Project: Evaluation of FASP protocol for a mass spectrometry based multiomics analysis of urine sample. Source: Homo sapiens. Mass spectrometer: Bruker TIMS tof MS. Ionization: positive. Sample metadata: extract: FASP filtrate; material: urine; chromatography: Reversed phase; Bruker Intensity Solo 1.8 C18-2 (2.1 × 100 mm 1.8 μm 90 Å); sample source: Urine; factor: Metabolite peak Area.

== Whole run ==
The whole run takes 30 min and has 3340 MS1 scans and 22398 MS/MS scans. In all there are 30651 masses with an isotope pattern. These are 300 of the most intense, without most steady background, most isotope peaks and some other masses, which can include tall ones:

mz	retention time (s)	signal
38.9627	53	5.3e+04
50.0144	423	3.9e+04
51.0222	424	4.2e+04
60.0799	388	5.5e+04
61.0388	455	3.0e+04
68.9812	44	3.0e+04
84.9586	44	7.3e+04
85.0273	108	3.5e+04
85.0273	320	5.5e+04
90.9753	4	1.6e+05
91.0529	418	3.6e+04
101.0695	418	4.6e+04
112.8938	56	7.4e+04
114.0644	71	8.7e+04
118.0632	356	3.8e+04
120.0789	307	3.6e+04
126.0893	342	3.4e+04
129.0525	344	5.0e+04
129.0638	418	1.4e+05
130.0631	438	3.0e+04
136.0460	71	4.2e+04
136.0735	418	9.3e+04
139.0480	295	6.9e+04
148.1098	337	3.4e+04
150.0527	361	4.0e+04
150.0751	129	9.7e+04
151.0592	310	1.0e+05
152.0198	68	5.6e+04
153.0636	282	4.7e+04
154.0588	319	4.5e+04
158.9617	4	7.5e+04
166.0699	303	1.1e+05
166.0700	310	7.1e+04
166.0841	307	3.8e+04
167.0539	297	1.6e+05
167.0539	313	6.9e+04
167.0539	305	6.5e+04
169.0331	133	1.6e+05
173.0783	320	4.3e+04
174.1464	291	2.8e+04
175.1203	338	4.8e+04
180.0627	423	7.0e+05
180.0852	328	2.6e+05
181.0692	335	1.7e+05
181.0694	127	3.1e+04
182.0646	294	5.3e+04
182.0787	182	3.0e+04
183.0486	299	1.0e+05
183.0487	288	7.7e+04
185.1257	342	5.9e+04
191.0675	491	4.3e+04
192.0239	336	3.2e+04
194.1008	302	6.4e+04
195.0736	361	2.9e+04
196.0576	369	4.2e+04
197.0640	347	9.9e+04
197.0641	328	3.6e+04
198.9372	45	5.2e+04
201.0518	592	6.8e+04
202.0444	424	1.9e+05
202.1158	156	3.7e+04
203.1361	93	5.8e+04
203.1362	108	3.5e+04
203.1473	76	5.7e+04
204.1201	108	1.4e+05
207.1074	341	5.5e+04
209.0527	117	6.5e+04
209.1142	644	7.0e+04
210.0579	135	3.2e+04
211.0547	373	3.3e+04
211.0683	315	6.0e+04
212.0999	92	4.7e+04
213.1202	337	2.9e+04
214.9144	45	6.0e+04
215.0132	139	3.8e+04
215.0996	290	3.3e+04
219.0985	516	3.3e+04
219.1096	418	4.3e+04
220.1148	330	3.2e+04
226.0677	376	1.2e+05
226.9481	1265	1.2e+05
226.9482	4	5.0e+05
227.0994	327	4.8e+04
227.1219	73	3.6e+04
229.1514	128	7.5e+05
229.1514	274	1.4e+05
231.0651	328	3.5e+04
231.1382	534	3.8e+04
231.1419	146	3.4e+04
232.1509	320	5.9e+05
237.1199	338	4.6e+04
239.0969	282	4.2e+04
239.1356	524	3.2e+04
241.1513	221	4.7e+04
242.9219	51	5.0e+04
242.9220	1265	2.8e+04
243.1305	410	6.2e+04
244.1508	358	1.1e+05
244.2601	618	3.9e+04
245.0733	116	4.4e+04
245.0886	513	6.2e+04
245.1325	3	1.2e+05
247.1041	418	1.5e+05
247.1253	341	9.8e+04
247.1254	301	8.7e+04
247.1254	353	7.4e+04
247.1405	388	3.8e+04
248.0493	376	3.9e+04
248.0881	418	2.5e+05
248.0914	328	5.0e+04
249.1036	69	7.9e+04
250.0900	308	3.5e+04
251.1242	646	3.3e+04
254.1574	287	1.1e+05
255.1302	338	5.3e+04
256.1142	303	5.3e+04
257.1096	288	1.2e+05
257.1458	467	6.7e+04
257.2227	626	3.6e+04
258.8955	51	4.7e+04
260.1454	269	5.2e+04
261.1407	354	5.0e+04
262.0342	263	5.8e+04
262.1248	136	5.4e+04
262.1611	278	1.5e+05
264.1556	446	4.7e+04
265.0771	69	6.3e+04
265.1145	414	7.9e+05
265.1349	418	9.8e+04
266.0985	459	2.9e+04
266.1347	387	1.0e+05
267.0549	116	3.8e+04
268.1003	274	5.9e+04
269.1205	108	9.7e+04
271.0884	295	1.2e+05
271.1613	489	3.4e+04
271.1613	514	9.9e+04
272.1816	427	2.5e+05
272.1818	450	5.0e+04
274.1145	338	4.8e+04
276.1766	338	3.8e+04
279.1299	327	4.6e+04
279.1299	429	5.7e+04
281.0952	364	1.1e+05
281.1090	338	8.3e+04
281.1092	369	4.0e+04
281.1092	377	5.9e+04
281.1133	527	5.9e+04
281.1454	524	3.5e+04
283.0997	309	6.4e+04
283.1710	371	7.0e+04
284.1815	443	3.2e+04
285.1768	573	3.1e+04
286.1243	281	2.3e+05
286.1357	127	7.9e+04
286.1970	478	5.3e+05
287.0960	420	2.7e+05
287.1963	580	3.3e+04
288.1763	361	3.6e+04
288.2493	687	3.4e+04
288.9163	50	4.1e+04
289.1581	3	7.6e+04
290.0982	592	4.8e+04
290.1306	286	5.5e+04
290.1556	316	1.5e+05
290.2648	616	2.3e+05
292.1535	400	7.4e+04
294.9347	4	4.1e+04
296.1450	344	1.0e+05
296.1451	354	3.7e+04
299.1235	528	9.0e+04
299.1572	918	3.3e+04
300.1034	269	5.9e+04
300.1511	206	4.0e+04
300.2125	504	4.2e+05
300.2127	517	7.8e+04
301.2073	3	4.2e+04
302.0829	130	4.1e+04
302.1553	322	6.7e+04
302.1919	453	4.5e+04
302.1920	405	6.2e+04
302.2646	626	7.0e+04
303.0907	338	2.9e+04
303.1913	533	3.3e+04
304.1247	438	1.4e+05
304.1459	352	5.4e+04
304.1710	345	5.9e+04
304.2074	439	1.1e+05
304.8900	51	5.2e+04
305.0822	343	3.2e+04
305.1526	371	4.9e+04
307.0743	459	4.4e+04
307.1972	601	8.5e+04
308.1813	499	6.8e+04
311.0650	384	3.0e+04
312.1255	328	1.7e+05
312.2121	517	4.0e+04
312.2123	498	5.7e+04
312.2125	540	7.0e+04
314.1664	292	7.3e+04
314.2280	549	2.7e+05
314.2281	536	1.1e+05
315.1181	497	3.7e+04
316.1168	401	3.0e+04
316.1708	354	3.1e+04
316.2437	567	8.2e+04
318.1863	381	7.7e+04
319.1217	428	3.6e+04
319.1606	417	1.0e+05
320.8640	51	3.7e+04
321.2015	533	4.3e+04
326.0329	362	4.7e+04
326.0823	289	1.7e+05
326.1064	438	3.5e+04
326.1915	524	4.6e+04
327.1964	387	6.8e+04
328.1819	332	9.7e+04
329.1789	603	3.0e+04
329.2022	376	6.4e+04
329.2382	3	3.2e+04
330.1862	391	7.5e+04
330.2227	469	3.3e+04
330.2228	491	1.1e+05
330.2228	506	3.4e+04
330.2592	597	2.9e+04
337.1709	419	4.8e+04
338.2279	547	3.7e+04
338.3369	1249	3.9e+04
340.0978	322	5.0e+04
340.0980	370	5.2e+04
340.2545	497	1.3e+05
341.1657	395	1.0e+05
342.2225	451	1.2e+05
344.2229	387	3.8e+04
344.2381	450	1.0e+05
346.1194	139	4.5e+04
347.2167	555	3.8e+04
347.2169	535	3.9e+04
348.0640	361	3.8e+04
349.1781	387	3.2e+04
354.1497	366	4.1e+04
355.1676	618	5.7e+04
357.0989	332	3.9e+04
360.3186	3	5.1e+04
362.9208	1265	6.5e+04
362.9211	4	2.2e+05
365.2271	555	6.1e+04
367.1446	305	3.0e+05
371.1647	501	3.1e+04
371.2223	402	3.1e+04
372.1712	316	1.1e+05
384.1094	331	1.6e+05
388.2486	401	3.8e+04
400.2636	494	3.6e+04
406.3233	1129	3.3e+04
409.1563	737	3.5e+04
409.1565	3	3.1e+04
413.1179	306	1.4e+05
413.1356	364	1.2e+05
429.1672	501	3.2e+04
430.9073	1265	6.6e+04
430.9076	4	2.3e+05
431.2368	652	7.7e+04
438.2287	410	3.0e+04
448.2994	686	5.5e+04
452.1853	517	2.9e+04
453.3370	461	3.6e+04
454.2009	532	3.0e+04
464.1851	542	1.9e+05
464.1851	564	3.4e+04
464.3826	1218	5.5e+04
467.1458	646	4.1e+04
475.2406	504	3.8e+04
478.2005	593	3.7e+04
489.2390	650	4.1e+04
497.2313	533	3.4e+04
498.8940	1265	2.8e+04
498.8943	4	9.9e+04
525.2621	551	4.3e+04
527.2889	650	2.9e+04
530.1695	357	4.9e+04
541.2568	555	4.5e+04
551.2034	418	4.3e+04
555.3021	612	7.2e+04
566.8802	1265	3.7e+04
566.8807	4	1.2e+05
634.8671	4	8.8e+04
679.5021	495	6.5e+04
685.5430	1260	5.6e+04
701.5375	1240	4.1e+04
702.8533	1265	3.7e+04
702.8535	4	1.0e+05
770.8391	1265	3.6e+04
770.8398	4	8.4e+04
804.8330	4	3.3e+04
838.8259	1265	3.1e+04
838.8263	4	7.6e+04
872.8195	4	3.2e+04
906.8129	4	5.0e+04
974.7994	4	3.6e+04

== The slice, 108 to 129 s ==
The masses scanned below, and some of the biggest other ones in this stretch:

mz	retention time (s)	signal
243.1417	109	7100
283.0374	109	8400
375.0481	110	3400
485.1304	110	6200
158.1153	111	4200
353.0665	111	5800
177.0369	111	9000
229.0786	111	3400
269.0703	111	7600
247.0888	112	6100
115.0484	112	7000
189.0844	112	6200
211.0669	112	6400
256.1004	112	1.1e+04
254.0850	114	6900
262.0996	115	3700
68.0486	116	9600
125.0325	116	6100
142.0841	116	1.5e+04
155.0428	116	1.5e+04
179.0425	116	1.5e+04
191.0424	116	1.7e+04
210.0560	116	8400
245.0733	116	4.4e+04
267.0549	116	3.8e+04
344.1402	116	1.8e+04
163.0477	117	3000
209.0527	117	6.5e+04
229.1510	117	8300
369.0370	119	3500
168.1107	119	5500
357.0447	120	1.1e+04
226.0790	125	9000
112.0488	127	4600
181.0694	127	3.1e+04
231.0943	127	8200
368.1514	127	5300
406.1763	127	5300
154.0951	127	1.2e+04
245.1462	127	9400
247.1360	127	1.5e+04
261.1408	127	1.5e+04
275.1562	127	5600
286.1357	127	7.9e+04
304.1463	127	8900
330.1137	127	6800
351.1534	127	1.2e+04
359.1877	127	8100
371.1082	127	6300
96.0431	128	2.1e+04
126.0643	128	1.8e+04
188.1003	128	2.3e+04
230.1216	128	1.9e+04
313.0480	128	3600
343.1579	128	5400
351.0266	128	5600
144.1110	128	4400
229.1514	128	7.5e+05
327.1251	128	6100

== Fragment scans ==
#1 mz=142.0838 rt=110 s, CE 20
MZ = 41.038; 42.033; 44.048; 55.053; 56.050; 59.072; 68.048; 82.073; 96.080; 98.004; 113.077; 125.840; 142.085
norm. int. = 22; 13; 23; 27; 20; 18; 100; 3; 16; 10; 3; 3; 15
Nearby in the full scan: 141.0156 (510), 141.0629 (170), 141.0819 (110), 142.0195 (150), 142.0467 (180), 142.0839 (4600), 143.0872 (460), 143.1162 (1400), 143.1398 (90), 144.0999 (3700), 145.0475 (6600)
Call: C7H12NO2+; most likely C7H11NO2 as [M+H]+. No structure assigned. Estimated probability 0.88.
Peak formulas, by exact mass:
- 41.038 = C3H5+ (loss of C4H7NO2)
- 42.033 = C2H4N+ (loss of C5H8O2)
- 44.048 = C2H6N+ (loss of C5H6O2)
- 55.053 = C4H7+ (loss of C3H5NO2)
- 56.050 = C3H6N+ (loss of C4H6O2)
- 68.048 = C4H6N+ (loss of C3H6O2)
- 96.080 = C6H10N+ (loss of CH2O2)
- 142.085 = C7H12NO2+ precursor
Structure candidates for C7H11NO2 [M+H]+, most likely first:
- 0.06 2-methyl-3-(prop-2-ynylamino)propanoic acid, C#CCNCC(C)C(=O)O
- 0.04 2-(prop-2-ynylamino)butanoic acid, C#CCNC(CC)C(=O)O
- 0.90 other

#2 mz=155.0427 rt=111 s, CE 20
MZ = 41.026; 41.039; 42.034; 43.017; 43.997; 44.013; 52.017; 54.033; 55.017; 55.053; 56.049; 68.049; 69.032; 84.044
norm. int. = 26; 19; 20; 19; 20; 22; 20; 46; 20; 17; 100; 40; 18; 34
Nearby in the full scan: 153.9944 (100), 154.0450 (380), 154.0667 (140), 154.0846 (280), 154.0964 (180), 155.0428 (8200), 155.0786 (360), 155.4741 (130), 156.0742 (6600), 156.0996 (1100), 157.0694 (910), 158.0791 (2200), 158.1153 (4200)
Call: C6H7N2O3+; most likely C6H6N2O3 as [M+H]+. No structure assigned. This scan alone may not settle the call. Estimated probability 0.72.
Peak formulas, by exact mass:
- 41.039 = C3H5+ (loss of C3H2N2O3)
- 42.034 = C2H4N+ (loss of C4H3NO3)
- 43.017 = C2H3O+ (loss of C4H4N2O2)
- 44.013 = CH2NO+ (loss of C5H5NO2)
- 52.017 = C3H2N+ (loss of C3H5NO3)
- 54.033 = C3H4N+ (loss of C3H3NO3)
- 55.017 = C3H3O+ (loss of C3H4N2O2)
- 55.053 = C4H7+ (loss of C2N2O3)
- 56.049 = C3H6N+ (loss of C3HNO3)
- 68.049 = C4H6N+ (loss of C2HNO3)
- 69.032 = C4H5O+ (loss of C2H2N2O2)
- 84.044 = C4H6NO+ (loss of C2HNO2)
Structure candidates for C6H6N2O3 [M+H]+, most likely first:
- 0.23 Acipimox, Cc1cnc(C(=O)O)c[n+]1[O-]
- 0.77 other

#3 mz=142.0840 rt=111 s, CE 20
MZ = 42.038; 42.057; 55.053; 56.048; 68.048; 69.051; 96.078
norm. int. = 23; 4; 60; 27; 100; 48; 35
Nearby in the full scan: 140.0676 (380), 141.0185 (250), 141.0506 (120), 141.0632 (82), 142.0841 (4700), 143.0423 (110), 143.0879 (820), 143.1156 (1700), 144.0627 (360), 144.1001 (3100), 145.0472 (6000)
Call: Ion formula probably C7H12NO2+. Estimated probability 0.77.
Peak formulas, by exact mass:
- 55.053 = C4H7+ (loss of C3H5NO2)
- 56.048 = C3H6N+ (loss of C4H6O2)
- 68.048 = C4H6N+ (loss of C3H6O2)

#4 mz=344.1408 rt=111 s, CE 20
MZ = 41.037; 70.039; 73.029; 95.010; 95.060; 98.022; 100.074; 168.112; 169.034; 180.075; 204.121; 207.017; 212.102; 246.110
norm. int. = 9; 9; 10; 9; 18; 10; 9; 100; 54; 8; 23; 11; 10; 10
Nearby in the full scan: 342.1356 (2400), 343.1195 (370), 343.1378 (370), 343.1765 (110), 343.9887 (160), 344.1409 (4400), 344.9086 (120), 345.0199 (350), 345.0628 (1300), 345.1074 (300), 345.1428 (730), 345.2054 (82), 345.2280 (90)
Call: Losses from the precursor: C6H8O6 to 168.112. Small ions: 73.029 C3H5O2+, 41.037 C3H5+.

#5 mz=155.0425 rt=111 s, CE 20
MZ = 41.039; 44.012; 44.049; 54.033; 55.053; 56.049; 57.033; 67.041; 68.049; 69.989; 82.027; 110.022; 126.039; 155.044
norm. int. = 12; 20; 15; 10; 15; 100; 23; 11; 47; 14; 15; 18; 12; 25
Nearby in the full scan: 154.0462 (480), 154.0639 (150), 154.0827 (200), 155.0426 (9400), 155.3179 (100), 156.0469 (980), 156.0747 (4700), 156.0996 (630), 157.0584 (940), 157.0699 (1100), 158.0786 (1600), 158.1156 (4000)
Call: Likely Acipimox, Cc1cnc(C(=O)O)c[n+]1[O-] (C6H6N2O3, [M+H]+). This scan alone may not settle the call. Estimated probability 0.79.
Peak formulas, by exact mass:
- 41.039 = C3H5+ (loss of C3H2N2O3)
- 44.012 = CH2NO+ (loss of C5H5NO2)
- 54.033 = C3H4N+ (loss of C3H3NO3)
- 55.053 = C4H7+ (loss of C2N2O3)
- 56.049 = C3H6N+ (loss of C3HNO3)
- 57.033 = C3H5O+ (loss of C3H2N2O2)
- 68.049 = C4H6N+ (loss of C2HNO3)
- 82.027 = C4H4NO+ (loss of C2H3NO2)
- 110.022 = C5H4NO2+ (loss of CH3NO)
- 155.044 = C6H7N2O3+ precursor
Structure candidates for C6H6N2O3 [M+H]+, most likely first:
- 0.79 Acipimox, Cc1cnc(C(=O)O)c[n+]1[O-]
- 0.21 other

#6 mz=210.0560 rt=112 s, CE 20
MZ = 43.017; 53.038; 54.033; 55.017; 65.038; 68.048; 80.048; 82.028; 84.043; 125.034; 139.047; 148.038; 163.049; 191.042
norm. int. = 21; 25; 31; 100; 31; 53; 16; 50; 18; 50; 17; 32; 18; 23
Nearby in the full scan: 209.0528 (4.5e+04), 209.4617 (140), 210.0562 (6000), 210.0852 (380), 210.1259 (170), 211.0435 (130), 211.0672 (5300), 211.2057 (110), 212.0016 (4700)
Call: Candidate ion formulas, none certain: C10H12NO2S+, score 0.70; C13H8NO2+, score 0.15. Under C10H12NO2S+: assigned ions: 148.038 C8H6NO2+, 84.043 C4H6NO+, 82.028 C4H4NO+, 80.048 C5H6N+, 68.048 C4H6N+, 65.038 C5H5+, 55.017 C3H3O+, 54.033 C3H4N+, 53.038 C4H5+, 43.017 C2H3O+.

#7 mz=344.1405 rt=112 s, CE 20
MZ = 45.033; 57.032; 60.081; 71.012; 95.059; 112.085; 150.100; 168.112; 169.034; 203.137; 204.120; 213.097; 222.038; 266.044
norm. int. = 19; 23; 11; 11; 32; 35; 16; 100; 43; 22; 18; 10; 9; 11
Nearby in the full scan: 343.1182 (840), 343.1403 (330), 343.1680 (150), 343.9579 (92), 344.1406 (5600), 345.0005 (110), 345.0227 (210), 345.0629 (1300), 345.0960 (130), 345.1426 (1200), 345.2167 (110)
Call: Losses from the precursor: C6H8O6 to 168.112. Small ions: 71.012 C3H3O2+, 60.081 C3H10N+, 57.032 C3H5O+, 45.033 C2H5O+.

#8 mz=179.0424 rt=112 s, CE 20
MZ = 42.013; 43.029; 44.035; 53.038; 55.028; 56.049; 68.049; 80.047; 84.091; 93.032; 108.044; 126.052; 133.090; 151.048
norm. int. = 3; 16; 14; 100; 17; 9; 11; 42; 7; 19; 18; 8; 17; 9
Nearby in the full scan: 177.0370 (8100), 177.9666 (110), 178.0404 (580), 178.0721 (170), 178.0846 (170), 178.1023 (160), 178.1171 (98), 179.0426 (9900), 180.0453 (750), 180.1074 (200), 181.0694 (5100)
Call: Ion formula probably C8H7N2O3+. This scan alone may not settle the call. Estimated probability 0.76.
Peak formulas, by exact mass:
- 53.038 = C4H5+ (loss of C4H2N2O3)
- 55.028 = C2H3N2+ (loss of C6H4O3)
- 80.047 = C5H6N+ (loss of C3HNO3)
- 93.032 = C6H5O+ (loss of C2H2N2O2)
- 108.044 = C6H6NO+ (loss of C2HNO2)
- 151.048 = C7H7N2O2+ (loss of CO)

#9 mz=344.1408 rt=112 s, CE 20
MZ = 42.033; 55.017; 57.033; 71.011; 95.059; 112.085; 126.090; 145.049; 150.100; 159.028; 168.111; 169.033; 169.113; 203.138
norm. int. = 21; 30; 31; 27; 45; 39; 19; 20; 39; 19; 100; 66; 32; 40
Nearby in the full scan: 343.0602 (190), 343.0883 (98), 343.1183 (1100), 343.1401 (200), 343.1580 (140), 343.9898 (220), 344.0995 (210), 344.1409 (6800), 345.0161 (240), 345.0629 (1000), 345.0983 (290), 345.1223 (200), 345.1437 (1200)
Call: Losses from the precursor: C6H8O6 to 168.111. Small ions: 71.011 C3H3O2+, 57.033 C3H5O+, 55.017 C3H3O+, 42.033 C2H4N+.

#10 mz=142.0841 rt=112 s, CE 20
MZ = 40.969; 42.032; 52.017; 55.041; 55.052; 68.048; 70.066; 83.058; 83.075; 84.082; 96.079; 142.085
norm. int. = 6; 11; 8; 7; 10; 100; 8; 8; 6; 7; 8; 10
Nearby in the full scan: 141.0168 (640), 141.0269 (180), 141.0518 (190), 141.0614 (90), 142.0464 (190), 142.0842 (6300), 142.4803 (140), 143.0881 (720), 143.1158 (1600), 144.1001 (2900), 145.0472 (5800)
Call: C7H12NO2+; most likely C7H11NO2 as [M+H]+. No structure assigned. Estimated probability 0.75.
Peak formulas, by exact mass:
- 42.032 = C2H4N+ (loss of C5H8O2)
- 52.017 = C3H2N+ (loss of C4H10O2)
- 55.052 = C4H7+ (loss of C3H5NO2)
- 68.048 = C4H6N+ (loss of C3H6O2)
- 70.066 = C4H8N+ (loss of C3H4O2)
- 96.079 = C6H10N+ (loss of CH2O2)
- 142.085 = C7H12NO2+ precursor

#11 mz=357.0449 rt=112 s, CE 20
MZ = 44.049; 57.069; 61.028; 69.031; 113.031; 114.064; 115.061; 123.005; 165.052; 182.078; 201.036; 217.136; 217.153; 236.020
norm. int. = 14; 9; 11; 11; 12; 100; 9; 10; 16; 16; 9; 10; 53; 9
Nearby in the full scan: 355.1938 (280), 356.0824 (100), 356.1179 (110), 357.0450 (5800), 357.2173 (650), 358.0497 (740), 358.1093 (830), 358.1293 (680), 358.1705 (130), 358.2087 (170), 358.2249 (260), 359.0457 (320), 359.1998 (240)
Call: Small ions: 61.028 C2H5O2+, 57.069 C4H9+, 44.049 C2H6N+.

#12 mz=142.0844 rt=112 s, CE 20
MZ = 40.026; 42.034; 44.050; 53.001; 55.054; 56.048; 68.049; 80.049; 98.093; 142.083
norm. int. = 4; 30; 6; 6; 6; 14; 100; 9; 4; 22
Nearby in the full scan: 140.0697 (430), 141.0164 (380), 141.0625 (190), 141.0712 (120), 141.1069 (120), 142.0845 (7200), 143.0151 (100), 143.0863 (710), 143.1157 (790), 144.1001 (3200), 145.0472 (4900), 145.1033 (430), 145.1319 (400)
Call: C7H12NO2+; most likely C7H11NO2 as [M+H]+. No structure assigned. Estimated probability 0.89.
Peak formulas, by exact mass:
- 42.034 = C2H4N+ (loss of C5H8O2)
- 44.050 = C2H6N+ (loss of C5H6O2)
- 53.001 = C3HO+ (loss of C4H11NO)
- 55.054 = C4H7+ (loss of C3H5NO2)
- 56.048 = C3H6N+ (loss of C4H6O2)
- 68.049 = C4H6N+ (loss of C3H6O2)
- 80.049 = C5H6N+ (loss of C2H6O2)
Structure candidates for C7H11NO2 [M+H]+, most likely first:
- 0.06 2-methyl-3-(prop-2-ynylamino)propanoic acid, C#CCNCC(C)C(=O)O
- 0.04 2-(prop-2-ynylamino)butanoic acid, C#CCNC(CC)C(=O)O
- 0.90 other

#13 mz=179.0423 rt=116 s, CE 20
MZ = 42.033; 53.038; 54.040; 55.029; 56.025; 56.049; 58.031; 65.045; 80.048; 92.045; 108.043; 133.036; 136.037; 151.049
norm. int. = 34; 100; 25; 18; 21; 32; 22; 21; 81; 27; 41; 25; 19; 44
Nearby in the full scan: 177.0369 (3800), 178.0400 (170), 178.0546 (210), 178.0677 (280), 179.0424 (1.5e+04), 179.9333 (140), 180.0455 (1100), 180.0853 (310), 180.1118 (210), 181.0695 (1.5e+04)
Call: C8H7N2O3+; most likely C8H6N2O3 as [M+H]+. No structure assigned. This scan alone may not settle the call. Estimated probability 0.72.
Peak formulas, by exact mass:
- 42.033 = C2H4N+ (loss of C6H3NO3)
- 53.038 = C4H5+ (loss of C4H2N2O3)
- 55.029 = C2H3N2+ (loss of C6H4O3)
- 80.048 = C5H6N+ (loss of C3HNO3)
- 108.043 = C6H6NO+ (loss of C2HNO2)
- 136.037 = C7H6NO2+ (loss of HNCO)
- 151.049 = C7H7N2O2+ (loss of CO)
Structure candidates for C8H6N2O3 [M+H]+, most likely first:
- 0.09 5-(2-furanylmethylidene)imidazolidine-2,4-dione, O=C1NC(=O)C(=Cc2ccco2)N1
- 0.03 6-methyl-5H-pyrrolo[3,4-c]pyridine-1,3,4-trione, Cc1cc2c(c(=O)[nH]1)C(=O)NC2=O
- 0.88 other

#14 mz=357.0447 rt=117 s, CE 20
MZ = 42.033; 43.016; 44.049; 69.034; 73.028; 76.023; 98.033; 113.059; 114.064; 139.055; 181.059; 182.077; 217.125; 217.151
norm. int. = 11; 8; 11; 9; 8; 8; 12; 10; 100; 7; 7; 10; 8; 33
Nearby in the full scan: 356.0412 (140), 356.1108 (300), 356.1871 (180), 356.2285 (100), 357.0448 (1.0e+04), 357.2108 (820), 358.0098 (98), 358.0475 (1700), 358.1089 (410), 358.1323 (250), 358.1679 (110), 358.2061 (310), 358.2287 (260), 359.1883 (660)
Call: Small ions: 73.028 C3H5O2+, 44.049 C2H6N+, 43.016 C2H3O+, 42.033 C2H4N+.

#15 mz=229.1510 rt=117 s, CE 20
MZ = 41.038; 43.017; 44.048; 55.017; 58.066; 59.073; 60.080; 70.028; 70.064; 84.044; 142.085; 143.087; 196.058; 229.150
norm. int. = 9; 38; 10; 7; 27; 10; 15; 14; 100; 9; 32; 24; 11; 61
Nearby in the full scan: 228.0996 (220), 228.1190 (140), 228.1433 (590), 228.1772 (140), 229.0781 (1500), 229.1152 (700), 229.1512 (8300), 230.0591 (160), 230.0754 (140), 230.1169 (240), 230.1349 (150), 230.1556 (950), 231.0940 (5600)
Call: Candidate ion formulas, none certain: C11H21N2O3+, score 0.18. Small ions: 70.064 C4H8N+, 70.028 C3H4NO+, 60.080 C3H10N+, 58.066 C3H8N+, 44.048 C2H6N+. Possible markers: 70.064 (proline immonium).

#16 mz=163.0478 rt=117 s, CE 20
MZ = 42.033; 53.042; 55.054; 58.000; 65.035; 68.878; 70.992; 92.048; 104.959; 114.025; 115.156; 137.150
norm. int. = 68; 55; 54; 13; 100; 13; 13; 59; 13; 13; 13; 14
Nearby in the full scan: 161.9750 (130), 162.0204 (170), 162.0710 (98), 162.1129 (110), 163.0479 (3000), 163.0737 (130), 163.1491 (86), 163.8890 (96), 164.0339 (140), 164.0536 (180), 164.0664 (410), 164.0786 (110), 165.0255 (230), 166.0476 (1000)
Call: Candidate ion formulas, none certain: C8H7N2O2+, score 0.59. The first would be C8H6N2O2 as [M+H]+. Under C8H7N2O2+: fragment formulas: 92.048 C6H6N+, 42.033 C2H4N+.

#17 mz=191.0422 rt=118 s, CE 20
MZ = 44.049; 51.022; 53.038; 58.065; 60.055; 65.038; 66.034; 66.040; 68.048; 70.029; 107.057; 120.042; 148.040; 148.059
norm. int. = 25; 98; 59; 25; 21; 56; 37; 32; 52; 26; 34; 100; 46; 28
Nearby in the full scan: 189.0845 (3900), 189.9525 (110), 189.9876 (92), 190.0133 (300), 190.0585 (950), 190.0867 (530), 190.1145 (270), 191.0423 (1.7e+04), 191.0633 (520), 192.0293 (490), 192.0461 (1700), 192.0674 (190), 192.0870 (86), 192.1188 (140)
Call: Ion formula probably C9H7N2O3+. This scan alone may not settle the call. Estimated probability 0.78.
Peak formulas, by exact mass:
- 51.022 = C4H3+ (loss of C5H4N2O3)
- 65.038 = C5H5+ (loss of C4H2N2O3)
- 66.034 = C4H4N+ (loss of C5H3NO3)
- 70.029 = C3H4NO+ (loss of C6H3NO2)
- 120.042 = C7H6NO+ (loss of C2HNO2)
- 148.040 = C8H6NO2+ (loss of HNCO)

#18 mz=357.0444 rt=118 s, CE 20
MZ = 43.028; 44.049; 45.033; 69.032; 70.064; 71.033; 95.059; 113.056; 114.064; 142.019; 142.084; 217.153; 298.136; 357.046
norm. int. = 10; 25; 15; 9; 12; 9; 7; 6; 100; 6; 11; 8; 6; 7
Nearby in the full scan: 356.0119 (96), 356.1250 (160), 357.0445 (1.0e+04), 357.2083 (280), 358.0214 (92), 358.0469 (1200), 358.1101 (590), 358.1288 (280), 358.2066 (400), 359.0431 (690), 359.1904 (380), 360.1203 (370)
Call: Small ions: 70.064 C4H8N+, 45.033 C2H5O+, 44.049 C2H6N+.

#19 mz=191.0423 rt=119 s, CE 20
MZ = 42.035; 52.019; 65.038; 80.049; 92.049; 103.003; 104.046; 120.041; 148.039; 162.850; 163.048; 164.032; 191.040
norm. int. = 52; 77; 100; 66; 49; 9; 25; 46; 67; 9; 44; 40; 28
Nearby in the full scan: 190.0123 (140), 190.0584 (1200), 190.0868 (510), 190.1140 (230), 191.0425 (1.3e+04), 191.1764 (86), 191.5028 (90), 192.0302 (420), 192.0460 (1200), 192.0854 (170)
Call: Ion formula probably C9H7N2O3+. Another ion of the same compound would help confirm this. Estimated probability 0.74.
Peak formulas, by exact mass:
- 52.019 = C3H2N+ (loss of C6H5NO3)
- 65.038 = C5H5+ (loss of C4H2N2O3)
- 92.049 = C6H6N+ (loss of C3HNO3)
- 148.039 = C8H6NO2+ (loss of HNCO)
- 163.048 = C8H7N2O2+ (loss of CO)
- 164.032 = C8H6NO3+ (loss of HCN)

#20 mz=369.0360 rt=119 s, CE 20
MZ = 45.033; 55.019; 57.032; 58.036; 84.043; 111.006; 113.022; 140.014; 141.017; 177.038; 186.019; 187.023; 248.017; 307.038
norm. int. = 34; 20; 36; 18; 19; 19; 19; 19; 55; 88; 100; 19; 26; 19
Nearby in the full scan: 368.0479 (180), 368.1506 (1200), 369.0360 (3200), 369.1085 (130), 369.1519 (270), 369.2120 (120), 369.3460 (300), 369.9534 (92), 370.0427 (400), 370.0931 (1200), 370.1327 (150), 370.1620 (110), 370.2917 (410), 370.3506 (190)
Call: Candidate ion formulas, none certain: C14H13N2O8S+, score 0.34. Small ions: 57.032 C3H5O+, 55.019 C3H3O+, 45.033 C2H5O+.

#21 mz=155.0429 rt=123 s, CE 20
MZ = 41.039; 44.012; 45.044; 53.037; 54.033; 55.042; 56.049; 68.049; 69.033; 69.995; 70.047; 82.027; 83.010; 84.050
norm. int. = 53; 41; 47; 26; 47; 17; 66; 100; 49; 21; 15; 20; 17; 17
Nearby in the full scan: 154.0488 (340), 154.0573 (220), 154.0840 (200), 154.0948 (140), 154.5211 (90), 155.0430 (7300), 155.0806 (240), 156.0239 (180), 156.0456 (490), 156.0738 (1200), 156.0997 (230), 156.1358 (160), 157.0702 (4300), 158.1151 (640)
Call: C6H7N2O3+; most likely C6H6N2O3 as [M+H]+. No structure assigned. Estimated probability 0.75.
Peak formulas, by exact mass:
- 41.039 = C3H5+ (loss of C3H2N2O3)
- 44.012 = CH2NO+ (loss of C5H5NO2)
- 53.037 = C4H5+ (loss of C2H2N2O3)
- 54.033 = C3H4N+ (loss of C3H3NO3)
- 56.049 = C3H6N+ (loss of C3HNO3)
- 68.049 = C4H6N+ (loss of C2HNO3)
- 69.033 = C4H5O+ (loss of C2H2N2O2)
- 82.027 = C4H4NO+ (loss of C2H3NO2)
- 83.010 = C4H3O2+ (loss of C2H4N2O)
Structure candidates for C6H6N2O3 [M+H]+, most likely first:
- 0.27 Acipimox, Cc1cnc(C(=O)O)c[n+]1[O-]
- 0.73 other

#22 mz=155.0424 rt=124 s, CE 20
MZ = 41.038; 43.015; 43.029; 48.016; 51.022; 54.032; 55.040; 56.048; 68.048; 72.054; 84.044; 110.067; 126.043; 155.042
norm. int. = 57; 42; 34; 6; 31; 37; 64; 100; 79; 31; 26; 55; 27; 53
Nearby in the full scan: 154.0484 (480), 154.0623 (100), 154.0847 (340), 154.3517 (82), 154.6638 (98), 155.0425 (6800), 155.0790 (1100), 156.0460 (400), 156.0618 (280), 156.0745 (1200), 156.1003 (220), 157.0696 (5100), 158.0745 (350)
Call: Candidate ion formulas, none certain: C6H7N2O3+, score 0.68. The first would be C6H6N2O3 as [M+H]+. Under C6H7N2O3+: assigned ions: 84.044 C4H6NO+, 68.048 C4H6N+, 56.048 C3H6N+, 54.032 C3H4N+, 51.022 C4H3+, 41.038 C3H5+.

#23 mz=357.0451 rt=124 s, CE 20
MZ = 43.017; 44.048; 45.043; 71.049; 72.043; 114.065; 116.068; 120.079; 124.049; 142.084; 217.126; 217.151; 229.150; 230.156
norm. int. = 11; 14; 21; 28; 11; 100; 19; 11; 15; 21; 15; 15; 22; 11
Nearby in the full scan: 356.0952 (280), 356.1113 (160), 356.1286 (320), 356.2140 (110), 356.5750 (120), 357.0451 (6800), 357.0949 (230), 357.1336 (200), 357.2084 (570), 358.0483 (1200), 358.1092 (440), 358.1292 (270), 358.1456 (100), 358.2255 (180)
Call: Candidate ion formulas, none certain: C16H13N4O2S2+, score 0.21. Small ions: 72.043 C3H6NO+, 44.048 C2H6N+, 43.017 C2H3O+.

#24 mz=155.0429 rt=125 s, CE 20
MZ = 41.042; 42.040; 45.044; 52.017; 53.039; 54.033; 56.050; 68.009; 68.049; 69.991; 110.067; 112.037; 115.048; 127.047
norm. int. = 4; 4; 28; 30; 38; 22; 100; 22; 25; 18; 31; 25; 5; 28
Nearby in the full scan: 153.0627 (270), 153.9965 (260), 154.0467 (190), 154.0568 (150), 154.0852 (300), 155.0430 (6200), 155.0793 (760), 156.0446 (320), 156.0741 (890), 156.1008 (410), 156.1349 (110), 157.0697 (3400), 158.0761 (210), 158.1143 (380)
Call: C6H7N2O3+; most likely C6H6N2O3 as [M+H]+. No structure assigned. This scan alone may not settle the call. Estimated probability 0.74.
Peak formulas, by exact mass:
- 52.017 = C3H2N+ (loss of C3H5NO3)
- 53.039 = C4H5+ (loss of C2H2N2O3)
- 54.033 = C3H4N+ (loss of C3H3NO3)
- 56.050 = C3H6N+ (loss of C3HNO3)
- 68.049 = C4H6N+ (loss of C2HNO3)
- 69.991 = C2NO2+ (loss of C4H7NO)
- 112.037 = C5H6NO2+ (loss of HNCO)
Structure candidates for C6H6N2O3 [M+H]+, most likely first:
- 0.26 Acipimox, Cc1cnc(C(=O)O)c[n+]1[O-]
- 0.74 other

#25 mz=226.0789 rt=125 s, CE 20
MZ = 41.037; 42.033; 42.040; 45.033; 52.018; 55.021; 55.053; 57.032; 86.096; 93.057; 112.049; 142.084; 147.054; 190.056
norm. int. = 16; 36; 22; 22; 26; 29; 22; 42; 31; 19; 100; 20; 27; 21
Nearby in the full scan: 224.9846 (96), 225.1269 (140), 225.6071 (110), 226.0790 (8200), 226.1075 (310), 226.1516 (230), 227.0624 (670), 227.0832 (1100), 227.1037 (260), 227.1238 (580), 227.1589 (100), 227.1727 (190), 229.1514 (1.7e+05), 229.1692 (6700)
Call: Ion formula C9H12N3O4+; adduct and structure open. This scan alone may not settle the call. Estimated probability 0.95.
Peak formulas, by exact mass:
- 41.037 = C3H5+ (loss of C6H7N3O4)
- 42.033 = C2H4N+ (loss of C7H8N2O4)
- 45.033 = C2H5O+ (loss of C7H7N3O3)
- 52.018 = C3H2N+ (loss of C6H10N2O4)
- 55.053 = C4H7+ (loss of C5H5N3O4)
- 57.032 = C3H5O+ (loss of C6H7N3O3)
- 112.049 = C4H6N3O+ (loss of C5H6O3)
- 142.084 = C7H12NO2+ (loss of C2N2O2)
- 147.054 = C8H7N2O+ (loss of CH5NO3)
Structure candidates for C9H11N3O4 [M+H]+, most likely first:
- 0.09 N=c1ccn2c(n1)OC1C(CO)OC2C1O
- 0.08 N=c1ccn2c(n1)OCC1C(O)C(O)OC12
- 0.83 other

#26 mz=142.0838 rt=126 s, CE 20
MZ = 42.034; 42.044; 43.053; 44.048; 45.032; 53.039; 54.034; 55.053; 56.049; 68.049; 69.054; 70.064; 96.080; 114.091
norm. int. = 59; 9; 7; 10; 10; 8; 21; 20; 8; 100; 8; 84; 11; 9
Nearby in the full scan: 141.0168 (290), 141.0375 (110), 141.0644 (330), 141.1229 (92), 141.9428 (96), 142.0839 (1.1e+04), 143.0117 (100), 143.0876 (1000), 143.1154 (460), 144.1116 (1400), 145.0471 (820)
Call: Ion formula C7H12NO2+; adduct and structure open. May be an in-source fragment. Estimated probability 0.99.
Peak formulas, by exact mass:
- 42.034 = C2H4N+ (loss of C5H8O2)
- 43.053 = C3H7+ (loss of C4H5NO2)
- 44.048 = C2H6N+ (loss of C5H6O2)
- 45.032 = C2H5O+ (loss of C5H7NO)
- 53.039 = C4H5+ (loss of C3H7NO2)
- 54.034 = C3H4N+ (loss of C4H8O2)
- 55.053 = C4H7+ (loss of C3H5NO2)
- 56.049 = C3H6N+ (loss of C4H6O2)
- 68.049 = C4H6N+ (loss of C3H6O2)
- 70.064 = C4H8N+ (loss of C3H4O2)
- 96.080 = C6H10N+ (loss of CH2O2)
- 114.091 = C6H12NO+ (loss of CO)

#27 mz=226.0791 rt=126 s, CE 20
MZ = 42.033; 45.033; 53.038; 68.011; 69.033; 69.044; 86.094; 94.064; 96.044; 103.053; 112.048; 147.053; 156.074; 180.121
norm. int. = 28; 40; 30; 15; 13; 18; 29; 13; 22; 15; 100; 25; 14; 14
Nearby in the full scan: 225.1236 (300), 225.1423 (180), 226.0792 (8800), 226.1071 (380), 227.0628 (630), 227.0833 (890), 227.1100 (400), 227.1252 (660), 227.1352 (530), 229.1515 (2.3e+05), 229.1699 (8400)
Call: Ion formula C9H12N3O4+; adduct and structure open. This scan alone may not settle the call. Estimated probability 0.95.
Peak formulas, by exact mass:
- 42.033 = C2H4N+ (loss of C7H8N2O4)
- 45.033 = C2H5O+ (loss of C7H7N3O3)
- 53.038 = C4H5+ (loss of C5H7N3O4)
- 68.011 = C3H2NO+ (loss of C6H10N2O3)
- 69.033 = C4H5O+ (loss of C5H7N3O3)
- 69.044 = C3H5N2+ (loss of C6H7NO4)
- 94.064 = C6H8N+ (loss of C3H4N2O4)
- 96.044 = C5H6NO+ (loss of C4H6N2O3)
- 103.053 = C8H7+ (loss of CH5N3O4)
- 156.074 = C6H10N3O2+ (loss of C3H2O2)
Structure candidates for C9H11N3O4 [M+H]+, most likely first:
- 0.08 N=c1ccn2c(n1)OC1C(CO)OC2C1O
- 0.07 N=c1ccn2c(n1)OCC1C(O)C(O)OC12
- 0.85 other

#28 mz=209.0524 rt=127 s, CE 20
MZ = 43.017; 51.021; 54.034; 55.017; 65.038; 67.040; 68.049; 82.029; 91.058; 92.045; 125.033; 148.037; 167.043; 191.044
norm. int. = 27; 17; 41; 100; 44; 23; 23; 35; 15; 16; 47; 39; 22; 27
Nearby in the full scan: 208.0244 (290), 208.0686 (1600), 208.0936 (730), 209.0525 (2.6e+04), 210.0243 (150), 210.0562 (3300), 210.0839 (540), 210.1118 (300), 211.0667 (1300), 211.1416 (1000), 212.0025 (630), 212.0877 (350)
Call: Ion formula probably C9H9N2O4+. Estimated probability 0.52.
Peak formulas, by exact mass:
- 43.017 = C2H3O+ (loss of C7H6N2O3)
- 51.021 = C4H3+ (loss of C5H6N2O4)
- 54.034 = C3H4N+ (loss of C6H5NO4)
- 55.017 = C3H3O+ (loss of C6H6N2O3)
- 65.038 = C5H5+ (loss of C4H4N2O4)
- 68.049 = C4H6N+ (loss of C5H3NO4)
- 82.029 = C4H4NO+ (loss of C5H5NO3)
- 125.033 = C5H5N2O2+ (loss of C4H4O2)
- 167.043 = C7H7N2O3+ (loss of C2H2O)
- 191.044 = C9H7N2O3+ (loss of H2O)

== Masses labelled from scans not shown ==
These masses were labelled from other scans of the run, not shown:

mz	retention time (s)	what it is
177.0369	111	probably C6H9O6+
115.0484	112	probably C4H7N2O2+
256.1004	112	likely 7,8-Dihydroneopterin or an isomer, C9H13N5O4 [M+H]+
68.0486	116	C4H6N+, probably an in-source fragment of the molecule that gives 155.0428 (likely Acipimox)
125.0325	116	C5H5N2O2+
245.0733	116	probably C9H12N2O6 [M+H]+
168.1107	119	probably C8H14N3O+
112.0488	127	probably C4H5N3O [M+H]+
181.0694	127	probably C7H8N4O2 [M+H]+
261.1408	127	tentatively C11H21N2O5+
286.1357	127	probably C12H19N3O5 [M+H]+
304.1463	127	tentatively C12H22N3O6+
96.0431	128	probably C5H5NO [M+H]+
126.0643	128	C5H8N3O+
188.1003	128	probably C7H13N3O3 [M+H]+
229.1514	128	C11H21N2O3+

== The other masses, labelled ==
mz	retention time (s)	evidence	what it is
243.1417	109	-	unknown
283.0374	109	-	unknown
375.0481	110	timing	probably [2M+Na]+ of the molecule that gives 177.0369 (C6H8O6)
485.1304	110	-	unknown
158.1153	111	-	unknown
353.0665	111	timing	probably [2M+H]+ of the molecule that gives 177.0369 (C6H8O6)
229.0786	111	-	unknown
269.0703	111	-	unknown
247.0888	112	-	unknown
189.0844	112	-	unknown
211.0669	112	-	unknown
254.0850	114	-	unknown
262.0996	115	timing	probably [M+NH4]+ of the molecule that gives 245.0733 (C9H12N2O6)
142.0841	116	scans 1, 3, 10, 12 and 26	probably C7H11NO2 [M+H]+
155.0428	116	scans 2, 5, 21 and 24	likely Acipimox, C6H6N2O3 [M+H]+
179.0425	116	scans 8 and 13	probably C8H6N2O3 [M+H]+
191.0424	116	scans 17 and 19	tentatively C9H7N2O3+
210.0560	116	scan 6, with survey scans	probably an isotope peak of 209.0527
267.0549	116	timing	probably [M+Na]+ of the molecule that gives 245.0733 (C9H12N2O6)
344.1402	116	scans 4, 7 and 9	unknown
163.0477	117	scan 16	unknown
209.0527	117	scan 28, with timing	probably [M+H-2H2O]+ of the molecule that gives 245.0733 (C9H12N2O6)
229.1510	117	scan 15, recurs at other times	unknown (perhaps background, or a peak's tail)
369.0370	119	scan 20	unknown
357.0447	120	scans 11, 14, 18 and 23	unknown
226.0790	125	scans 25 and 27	probably C9H12N3O4+
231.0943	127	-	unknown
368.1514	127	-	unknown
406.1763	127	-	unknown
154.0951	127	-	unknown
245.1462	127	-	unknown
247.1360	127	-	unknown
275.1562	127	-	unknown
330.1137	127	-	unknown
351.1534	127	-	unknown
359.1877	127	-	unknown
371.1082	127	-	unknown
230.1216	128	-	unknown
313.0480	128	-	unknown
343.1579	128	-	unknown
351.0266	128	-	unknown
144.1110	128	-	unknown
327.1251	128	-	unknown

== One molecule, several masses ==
- At 111 s, 3 masses probably come from one molecule, C6H8O6: 177.0369 [M+H]+, 353.0665 [2M+H]+ and 375.0481 [2M+Na]+.
- At 116 s, 2 masses probably come from one molecule, likely Acipimox (C6H6N2O3): 155.0428 [M+H]+ and 68.0486 fragment.
- At 116 s, 4 masses probably come from one molecule, C9H12N2O6: 245.0733 [M+H]+, 267.0549 [M+Na]+, 262.0996 [M+NH4]+ and 209.0527 [M+H-2H2O]+.